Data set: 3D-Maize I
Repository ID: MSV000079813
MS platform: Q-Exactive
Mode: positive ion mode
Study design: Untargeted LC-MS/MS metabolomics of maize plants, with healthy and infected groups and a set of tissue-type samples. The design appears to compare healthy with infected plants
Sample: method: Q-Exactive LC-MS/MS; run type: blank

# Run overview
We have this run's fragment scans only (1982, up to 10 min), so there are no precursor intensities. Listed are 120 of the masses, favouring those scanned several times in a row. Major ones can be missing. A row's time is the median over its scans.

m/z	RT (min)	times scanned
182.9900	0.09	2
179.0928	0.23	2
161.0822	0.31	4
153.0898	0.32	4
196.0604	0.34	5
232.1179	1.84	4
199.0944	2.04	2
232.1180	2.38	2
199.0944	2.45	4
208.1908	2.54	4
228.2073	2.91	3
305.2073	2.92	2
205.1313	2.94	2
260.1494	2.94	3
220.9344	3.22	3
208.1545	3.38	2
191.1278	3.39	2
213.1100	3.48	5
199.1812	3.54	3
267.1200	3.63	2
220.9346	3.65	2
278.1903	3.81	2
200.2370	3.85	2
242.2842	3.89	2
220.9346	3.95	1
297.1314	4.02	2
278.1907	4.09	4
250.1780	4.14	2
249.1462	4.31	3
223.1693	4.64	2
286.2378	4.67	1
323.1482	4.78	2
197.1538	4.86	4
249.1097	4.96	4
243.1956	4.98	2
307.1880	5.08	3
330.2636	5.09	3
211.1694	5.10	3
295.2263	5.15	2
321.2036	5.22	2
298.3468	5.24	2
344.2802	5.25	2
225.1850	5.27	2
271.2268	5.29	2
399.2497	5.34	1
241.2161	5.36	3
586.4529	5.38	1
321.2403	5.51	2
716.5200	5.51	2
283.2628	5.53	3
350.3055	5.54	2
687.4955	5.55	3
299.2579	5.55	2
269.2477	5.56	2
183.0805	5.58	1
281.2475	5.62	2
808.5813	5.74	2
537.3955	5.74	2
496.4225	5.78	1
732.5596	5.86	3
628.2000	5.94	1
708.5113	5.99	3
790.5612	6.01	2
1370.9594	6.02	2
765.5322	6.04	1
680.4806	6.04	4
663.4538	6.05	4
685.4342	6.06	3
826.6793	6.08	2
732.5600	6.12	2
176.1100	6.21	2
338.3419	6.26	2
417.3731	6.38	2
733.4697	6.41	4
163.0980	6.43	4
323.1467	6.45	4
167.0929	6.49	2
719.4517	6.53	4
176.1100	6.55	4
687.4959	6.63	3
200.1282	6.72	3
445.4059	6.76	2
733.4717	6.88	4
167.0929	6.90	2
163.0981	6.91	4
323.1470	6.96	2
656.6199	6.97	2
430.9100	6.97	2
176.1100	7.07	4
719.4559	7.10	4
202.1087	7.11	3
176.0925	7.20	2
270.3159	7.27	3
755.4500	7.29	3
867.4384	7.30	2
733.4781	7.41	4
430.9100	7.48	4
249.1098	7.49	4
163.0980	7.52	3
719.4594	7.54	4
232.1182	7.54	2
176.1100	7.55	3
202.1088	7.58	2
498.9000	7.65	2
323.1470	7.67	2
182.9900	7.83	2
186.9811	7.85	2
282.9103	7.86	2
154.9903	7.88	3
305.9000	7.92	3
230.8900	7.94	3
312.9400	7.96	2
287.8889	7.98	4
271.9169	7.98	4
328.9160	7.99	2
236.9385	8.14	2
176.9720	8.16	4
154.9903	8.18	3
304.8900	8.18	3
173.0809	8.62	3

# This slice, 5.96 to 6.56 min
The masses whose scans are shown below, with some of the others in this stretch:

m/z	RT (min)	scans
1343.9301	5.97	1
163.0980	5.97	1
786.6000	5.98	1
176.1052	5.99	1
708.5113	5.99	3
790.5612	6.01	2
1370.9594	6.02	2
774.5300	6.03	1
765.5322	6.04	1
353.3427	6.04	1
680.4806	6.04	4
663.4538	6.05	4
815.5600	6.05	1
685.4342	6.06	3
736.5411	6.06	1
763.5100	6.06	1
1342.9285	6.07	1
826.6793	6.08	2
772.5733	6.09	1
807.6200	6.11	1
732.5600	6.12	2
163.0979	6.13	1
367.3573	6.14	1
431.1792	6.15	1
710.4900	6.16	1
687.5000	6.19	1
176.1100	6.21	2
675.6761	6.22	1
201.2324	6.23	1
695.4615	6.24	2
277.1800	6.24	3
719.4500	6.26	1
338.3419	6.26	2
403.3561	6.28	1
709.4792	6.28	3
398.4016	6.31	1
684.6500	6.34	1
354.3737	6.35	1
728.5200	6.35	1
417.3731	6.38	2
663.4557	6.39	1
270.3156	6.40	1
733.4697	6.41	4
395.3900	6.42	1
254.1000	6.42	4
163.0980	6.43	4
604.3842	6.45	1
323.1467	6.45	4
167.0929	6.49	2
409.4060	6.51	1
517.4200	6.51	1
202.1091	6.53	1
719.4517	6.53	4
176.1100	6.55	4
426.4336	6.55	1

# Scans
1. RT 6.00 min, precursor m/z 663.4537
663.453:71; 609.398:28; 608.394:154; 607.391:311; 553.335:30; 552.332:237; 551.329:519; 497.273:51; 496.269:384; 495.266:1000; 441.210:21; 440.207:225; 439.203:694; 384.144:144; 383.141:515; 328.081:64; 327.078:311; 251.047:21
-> Level 2: Tris(2,4-di-tert-butylphenyl)phosphate | C42H63O4P | [M+H]+ | CC(C)(C)c1ccc(OP(=O)(Oc2ccc(C(C)(C)C)cc2C(C)(C)C)Oc2ccc(C(C)(C)C)cc2C(C)(C)C)c(C(C)(C)C)c1. (Organic phosphoric acids and derivatives).
Annotated peaks: 663.453 = C42H64O4P+ precursor | 607.391 = C38H56O4P+ (loss of C4H8) | 495.266 = C30H40O4P+ | 439.203 = C26H32O4P+

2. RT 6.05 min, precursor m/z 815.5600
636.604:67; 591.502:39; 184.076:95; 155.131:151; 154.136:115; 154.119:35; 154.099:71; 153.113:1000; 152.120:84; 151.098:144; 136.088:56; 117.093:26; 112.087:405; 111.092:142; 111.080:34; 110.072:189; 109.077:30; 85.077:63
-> Fragments with one fitting formula: 112.087 C5H10N3+, 111.092 C6H11N2+, 110.072 C5H8N3+.

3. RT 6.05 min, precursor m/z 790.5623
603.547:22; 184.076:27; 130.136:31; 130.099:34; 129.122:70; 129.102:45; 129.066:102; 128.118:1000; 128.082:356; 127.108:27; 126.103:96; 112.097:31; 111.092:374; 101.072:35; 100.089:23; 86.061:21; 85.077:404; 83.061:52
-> Best ion formula, uncertain: C42H81NO10P+. A better scan would help confirm this.

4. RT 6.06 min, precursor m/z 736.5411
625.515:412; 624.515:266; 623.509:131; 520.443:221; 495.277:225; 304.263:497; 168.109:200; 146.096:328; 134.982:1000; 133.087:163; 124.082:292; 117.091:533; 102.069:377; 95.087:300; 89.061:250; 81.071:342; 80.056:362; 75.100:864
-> Fragments with one fitting formula: 133.087 C6H13O3+, 117.091 C6H13O2+.

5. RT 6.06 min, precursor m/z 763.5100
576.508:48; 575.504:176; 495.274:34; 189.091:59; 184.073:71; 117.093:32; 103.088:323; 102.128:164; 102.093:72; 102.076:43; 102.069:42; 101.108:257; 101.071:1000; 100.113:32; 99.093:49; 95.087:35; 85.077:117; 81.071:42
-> Fragments with one fitting formula: 102.128 C6H16N+, 101.108 C5H13N2+, 101.071 C4H9N2O+, 85.077 C4H9N2+.

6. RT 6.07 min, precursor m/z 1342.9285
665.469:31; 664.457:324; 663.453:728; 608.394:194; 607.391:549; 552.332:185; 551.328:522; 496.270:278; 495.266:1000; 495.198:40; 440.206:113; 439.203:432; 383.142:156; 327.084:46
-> Elutes with scan 1, and the two masses fit one molecule, C42H63O4P, as [M+H]+ there and [2M+NH4]+ here. That would make the ion C84H130NO8P2+.

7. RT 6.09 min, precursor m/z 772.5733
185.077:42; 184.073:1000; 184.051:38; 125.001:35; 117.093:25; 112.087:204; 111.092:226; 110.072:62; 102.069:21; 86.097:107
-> Fragments with one fitting formula: 112.087 C5H10N3+, 111.092 C6H11N2+, 110.072 C5H8N3+, 86.097 C5H12N+.

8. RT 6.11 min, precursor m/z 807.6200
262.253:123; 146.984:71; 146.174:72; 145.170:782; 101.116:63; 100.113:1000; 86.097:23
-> Fragments with one fitting formula: 145.170 C8H21N2+, 100.113 C6H14N+.

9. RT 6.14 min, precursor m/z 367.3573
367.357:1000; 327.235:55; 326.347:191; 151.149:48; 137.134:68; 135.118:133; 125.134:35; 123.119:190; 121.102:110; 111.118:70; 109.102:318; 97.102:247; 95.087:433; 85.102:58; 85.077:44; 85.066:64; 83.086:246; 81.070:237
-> The ion is C24H47O2+. Estimated probability 0.97. Likely class: Fatty Acyls. A better scan would help confirm this.
Annotated peaks: 367.357 = C24H47O2+ precursor | 151.149 = C11H19+ | 137.134 = C10H17+ | 135.118 = C10H15+ | 125.134 = C9H17+ | 121.102 = C9H13+ | 111.118 = C8H15+ | 109.102 = C8H13+ | 97.102 = C7H13+ | 85.102 = C6H13+ | 83.086 = C6H11+ | 81.070 = C6H9+

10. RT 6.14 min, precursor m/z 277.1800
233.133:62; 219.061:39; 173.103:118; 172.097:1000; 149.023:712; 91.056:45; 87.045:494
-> The ion is C17H25O3+. Estimated probability 0.92.
Candidates for C17H24O3 [M+H]+, with the chance of each: cyclandelate, CC1CC(OC(=O)C(O)c2ccccc2)CC(C)(C)C1 0.38 | none of these 0.62
Annotated peaks: 149.023 = C8H5O3+ | 87.045 = C4H7O2+

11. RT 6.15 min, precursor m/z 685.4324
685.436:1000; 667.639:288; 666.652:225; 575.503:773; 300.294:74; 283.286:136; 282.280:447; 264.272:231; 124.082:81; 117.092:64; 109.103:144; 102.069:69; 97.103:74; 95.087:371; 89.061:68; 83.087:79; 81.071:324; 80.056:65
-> Elutes with scan 1, and together they fit one molecule, C42H63O4P, as [M+H]+ there and [M+Na]+ here. So this ion is probably C42H63NaO4P+.

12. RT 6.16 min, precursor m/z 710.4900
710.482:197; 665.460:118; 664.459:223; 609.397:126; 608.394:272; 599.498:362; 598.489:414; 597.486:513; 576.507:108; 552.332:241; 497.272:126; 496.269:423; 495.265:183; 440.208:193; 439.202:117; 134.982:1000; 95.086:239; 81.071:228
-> Fragments with one fitting formula: 95.086 C7H11+, 81.071 C6H9+.

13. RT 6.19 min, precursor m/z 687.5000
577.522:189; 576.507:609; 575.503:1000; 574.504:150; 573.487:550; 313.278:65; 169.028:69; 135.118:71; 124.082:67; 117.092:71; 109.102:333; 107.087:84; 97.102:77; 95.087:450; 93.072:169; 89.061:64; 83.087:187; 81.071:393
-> Fragments with one fitting formula: 117.092 C6H13O2+, 109.102 C8H13+, 81.071 C6H9+.

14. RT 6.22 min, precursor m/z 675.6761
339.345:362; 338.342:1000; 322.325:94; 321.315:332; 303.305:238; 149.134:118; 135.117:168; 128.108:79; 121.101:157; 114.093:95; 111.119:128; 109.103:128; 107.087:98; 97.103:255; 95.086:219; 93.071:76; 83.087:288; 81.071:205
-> Best ion formula, uncertain: C44H87N2O2+.

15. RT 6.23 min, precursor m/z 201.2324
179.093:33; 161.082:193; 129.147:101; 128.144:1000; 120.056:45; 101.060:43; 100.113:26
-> C12H29N2+; most likely C12H28N2 as [M+H]+. No structure assigned. Estimated probability 0.77. Likely class: Organonitrogen compounds.
Candidates for C12H28N2 [M+H]+, with the chance of each: N,N,N',N'-tetraethylbutane-1,4-diamine, CCN(CC)CCCCN(CC)CC 0.25 | none of these 0.75
Annotated peaks: 128.144 = C8H18N+ (loss of C4H11N)

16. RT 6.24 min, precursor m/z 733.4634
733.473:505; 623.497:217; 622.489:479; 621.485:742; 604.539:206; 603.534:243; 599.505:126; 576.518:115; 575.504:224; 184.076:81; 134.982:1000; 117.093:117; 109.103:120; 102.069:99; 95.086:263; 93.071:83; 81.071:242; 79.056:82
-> Fragments with one fitting formula: 95.086 C7H11+, 81.071 C6H9+.

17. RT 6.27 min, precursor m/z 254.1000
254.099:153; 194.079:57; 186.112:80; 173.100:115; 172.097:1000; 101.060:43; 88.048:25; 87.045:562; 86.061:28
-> [M+Na]+ of C10H17NO5; best candidate, uncertain: 2-[acetyl(2-acetyloxyethyl)amino]ethyl acetate, CC(=O)OCCN(CCOC(C)=O)C(C)=O. Estimated probability 0.65. Likely class: Carboxylic acids and derivatives.
Candidates for C10H17NO5 [M+Na]+, with the chance of each: 2-[acetyl(2-acetyloxyethyl)amino]ethyl acetate, CC(=O)OCCN(CCOC(C)=O)C(C)=O 0.65 | none of these 0.35
Annotated peaks: 254.099 = C10H17NNaO5+ precursor | 194.079 = C8H13NNaO3+ (loss of C2H4O2) | 186.112 = C9H16NO3+ (loss of CHNaO2) | 172.097 = C8H14NO3+ (loss of C2H3NaO2) | 101.060 = C5H9O2+ | 87.045 = C4H7O2+

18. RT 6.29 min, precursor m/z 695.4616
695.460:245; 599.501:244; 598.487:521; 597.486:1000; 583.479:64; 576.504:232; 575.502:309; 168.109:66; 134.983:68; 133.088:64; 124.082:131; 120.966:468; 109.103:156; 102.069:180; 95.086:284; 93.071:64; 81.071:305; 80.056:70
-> C37H69NaO8P+; most likely C37H69O8P as [M+Na]+. No structure assigned.

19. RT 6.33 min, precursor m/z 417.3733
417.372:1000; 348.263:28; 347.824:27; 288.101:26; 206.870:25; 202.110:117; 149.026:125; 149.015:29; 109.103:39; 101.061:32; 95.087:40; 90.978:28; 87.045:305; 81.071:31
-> Fragments with one fitting formula: 95.087 C7H11+, 87.045 C4H7O2+.

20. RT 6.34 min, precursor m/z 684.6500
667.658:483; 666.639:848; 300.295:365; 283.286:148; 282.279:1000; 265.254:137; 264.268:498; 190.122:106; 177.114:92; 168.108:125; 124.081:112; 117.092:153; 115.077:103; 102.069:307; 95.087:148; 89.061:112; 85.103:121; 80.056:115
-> Probably Cer 42:0;O4, C42H85NO5, as [M+H]+.

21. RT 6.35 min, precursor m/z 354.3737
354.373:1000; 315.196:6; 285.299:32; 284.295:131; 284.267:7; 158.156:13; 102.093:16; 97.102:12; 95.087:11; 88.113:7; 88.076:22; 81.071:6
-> Best ion formula, uncertain: C23H48NO+. A better scan would help confirm this. Estimated probability 0.88.
Annotated peaks: 354.373 = C23H48NO+ precursor | 284.295 = C18H38NO+ (loss of C5H10) | 97.102 = C7H13+ | 95.087 = C7H11+ | 88.113 = C5H14N+ | 88.076 = C4H10NO+ | 81.071 = C6H9+

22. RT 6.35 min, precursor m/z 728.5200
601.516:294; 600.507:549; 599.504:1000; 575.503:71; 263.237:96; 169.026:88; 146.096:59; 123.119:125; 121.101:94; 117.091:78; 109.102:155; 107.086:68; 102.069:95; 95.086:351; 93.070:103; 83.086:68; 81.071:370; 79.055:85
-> [M+NH4]+ of C40H71O8P; probably CCCCCC=CCC=CCCCCCCCC(=O)OCC(COP(=O)(O)OC)OC(=O)CCCCCCCC=CCC=CCCCCC or a near isomer. Estimated probability 0.71.
Annotated peaks: 599.504 = C39H67O4+ | 263.237 = C18H31O+ | 169.026 = C4H10O5P+ | 121.101 = C9H13+ | 117.091 = C6H13O2+ | 109.102 = C8H13+ | 107.086 = C8H11+ | 95.086 = C7H11+ | 93.070 = C7H9+ | 83.086 = C6H11+ | 81.071 = C6H9+ | 79.055 = C6H7+

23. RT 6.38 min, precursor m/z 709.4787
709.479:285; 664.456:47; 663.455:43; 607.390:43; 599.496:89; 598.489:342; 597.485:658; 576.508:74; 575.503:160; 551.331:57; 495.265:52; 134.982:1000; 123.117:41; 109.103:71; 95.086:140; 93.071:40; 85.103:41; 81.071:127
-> C38H71NaO8P+; most likely C38H71O8P as [M+Na]+. No structure assigned. Estimated probability 0.97.
Candidates for C38H71O8P [M+Na]+, with the chance of each: CCCCCC=CCC=CCCCCCCCC(=O)OC(COC(=O)CCCCCCCCCCCCCCC)COP(=O)(O)OC 0.21 | CCCC=CCC=CCCCCCCCC(=O)OC(COC(=O)CCCCCCCCCCCCCCCCC)COP(=O)(O)OC 0.04 | CCCCCC=CCC=CCCCCCCCCCC(=O)OC(COC(=O)CCCCCCCCCCCCC)COP(=O)(O)OC 0.03 | CCCCCCC=CCC=CCCCCCCCC(=O)OC(COC(=O)CCCCCCCCCCCCCC)COP(=O)(O)OC 0.03 | none of these 0.69
Annotated peaks: 709.479 = C38H71NaO8P+ precursor | 575.503 = C35H68NaO4+ | 134.982 = CH5NaO4P+ | 123.117 = C9H15+ | 95.086 = C7H11+ | 81.071 = C6H9+

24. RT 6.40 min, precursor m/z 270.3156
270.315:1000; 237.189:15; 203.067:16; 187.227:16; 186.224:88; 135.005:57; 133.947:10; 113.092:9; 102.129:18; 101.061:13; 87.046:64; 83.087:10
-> The ion is C18H40N+.

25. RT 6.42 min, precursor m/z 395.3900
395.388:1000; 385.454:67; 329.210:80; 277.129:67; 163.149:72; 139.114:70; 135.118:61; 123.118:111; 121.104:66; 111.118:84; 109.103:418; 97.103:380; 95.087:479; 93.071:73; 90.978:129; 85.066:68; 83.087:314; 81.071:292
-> Fragments with one fitting formula: 163.149 C12H19+, 135.118 C10H15+.

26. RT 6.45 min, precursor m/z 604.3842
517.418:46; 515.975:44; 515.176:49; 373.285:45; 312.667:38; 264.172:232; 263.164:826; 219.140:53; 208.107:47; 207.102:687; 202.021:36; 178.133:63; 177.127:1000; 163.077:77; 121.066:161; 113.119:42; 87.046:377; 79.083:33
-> Best ion formula, uncertain: C34H54NO8+. Another ion of the same compound would help confirm this. Estimated probability 0.65.
Annotated peaks: 219.140 = C14H19O2+ | 207.102 = C12H15O3+ | 177.127 = C12H17O+

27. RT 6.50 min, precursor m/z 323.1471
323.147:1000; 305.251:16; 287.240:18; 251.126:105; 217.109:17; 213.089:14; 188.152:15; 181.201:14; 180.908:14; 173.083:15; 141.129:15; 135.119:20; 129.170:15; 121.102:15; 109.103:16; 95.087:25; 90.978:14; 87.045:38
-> Best ion formula, uncertain: C15H24NaO6+. A better scan would help confirm this. Estimated probability 0.77.
Annotated peaks: 323.147 = C15H24NaO6+ precursor | 251.126 = C12H20NaO4+ (loss of C3H4O2) | 217.109 = C10H17O5+ | 141.129 = C9H17O+ | 121.102 = C9H13+ | 95.087 = C7H11+ | 87.045 = C4H7O2+

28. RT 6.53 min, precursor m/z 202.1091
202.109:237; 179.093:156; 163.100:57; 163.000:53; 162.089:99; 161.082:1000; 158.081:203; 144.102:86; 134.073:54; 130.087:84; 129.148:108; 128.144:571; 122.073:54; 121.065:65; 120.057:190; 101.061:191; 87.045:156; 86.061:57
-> The ion is C10H12N5+. A better scan would help confirm this. Some main peaks are unassigned, so the spectrum may be mixed.

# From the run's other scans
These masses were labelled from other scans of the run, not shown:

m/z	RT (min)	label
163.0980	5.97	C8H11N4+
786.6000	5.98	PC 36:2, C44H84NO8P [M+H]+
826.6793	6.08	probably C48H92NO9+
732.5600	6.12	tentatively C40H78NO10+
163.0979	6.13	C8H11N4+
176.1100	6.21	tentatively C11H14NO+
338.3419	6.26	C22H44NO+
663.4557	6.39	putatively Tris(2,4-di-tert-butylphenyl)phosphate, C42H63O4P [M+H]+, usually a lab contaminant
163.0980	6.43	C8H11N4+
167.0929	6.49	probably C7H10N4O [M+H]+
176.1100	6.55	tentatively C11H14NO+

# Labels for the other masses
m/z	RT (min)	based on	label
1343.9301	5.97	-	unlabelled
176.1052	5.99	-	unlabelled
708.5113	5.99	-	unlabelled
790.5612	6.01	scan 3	tentatively C42H81NO10P+
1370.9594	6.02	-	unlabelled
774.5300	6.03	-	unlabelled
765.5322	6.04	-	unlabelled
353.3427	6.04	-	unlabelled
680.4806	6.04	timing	probably [M+NH4]+ of the molecule that gives 663.4538 (putatively Tris(2,4-di-tert-butylphenyl)phosphate), usually a lab contaminant
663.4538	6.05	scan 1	putatively Tris(2,4-di-tert-butylphenyl)phosphate, C42H63O4P [M+H]+, usually a lab contaminant
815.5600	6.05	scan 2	unlabelled
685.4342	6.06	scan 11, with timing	probably [M+Na]+ of the molecule that gives 663.4538 (putatively Tris(2,4-di-tert-butylphenyl)phosphate), usually a lab contaminant
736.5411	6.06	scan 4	unlabelled
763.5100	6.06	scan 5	unlabelled
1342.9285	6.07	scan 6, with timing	probably [2M+NH4]+ of the molecule that gives 663.4538 (putatively Tris(2,4-di-tert-butylphenyl)phosphate), usually a lab contaminant
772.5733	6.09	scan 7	unlabelled
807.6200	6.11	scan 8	unlabelled
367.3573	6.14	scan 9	probably C24H47O2+
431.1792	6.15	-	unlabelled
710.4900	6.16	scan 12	unlabelled
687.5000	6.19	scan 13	unlabelled
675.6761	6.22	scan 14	tentatively C44H87N2O2+
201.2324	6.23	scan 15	probably C12H28N2 [M+H]+
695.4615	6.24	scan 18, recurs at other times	probably C37H69O8P [M+Na]+ (perhaps background, or a peak's tail)
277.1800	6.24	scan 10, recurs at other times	C17H25O3+ (perhaps background, or a peak's tail)
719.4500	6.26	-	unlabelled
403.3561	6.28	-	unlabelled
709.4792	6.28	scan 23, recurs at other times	probably C38H71O8P [M+Na]+ (perhaps background, or a peak's tail)
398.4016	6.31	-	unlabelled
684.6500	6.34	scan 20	likely Cer 42:0;O4, C42H85NO5 [M+H]+
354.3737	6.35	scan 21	tentatively C23H48NO+
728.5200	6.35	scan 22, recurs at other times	likely CCCCCC=CCC=CCCCCCCCC(=O)OCC(COP(=O)(O)OC)OC(=O)CCCCCCCC=CCC=CCCCCC or an isomer, C40H71O8P [M+NH4]+ (perhaps background, or a peak's tail)
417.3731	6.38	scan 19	unlabelled
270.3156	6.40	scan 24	probably C18H40N+
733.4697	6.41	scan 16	unlabelled
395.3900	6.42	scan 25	unlabelled
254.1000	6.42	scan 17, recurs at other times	tentatively 2-[acetyl(2-acetyloxyethyl)amino]ethyl acetate, C10H17NO5 [M+Na]+, usually a lab contaminant (perhaps background, or a peak's tail)
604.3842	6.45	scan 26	tentatively C34H54NO8+
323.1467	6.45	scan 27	tentatively C15H24NaO6+
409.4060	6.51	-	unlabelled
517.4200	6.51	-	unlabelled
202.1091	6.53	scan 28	probably C10H12N5+ (the spectrum may be mixed)
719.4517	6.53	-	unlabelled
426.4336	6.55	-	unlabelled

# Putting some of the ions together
- At 6.05 min, 4 masses probably come from one molecule, putatively Tris(2,4-di-tert-butylphenyl)phosphate (C42H63O4P), usually a lab contaminant: 663.4538 [M+H]+, 685.4342 [M+Na]+, 680.4806 [M+NH4]+ and 1342.9285 [2M+NH4]+.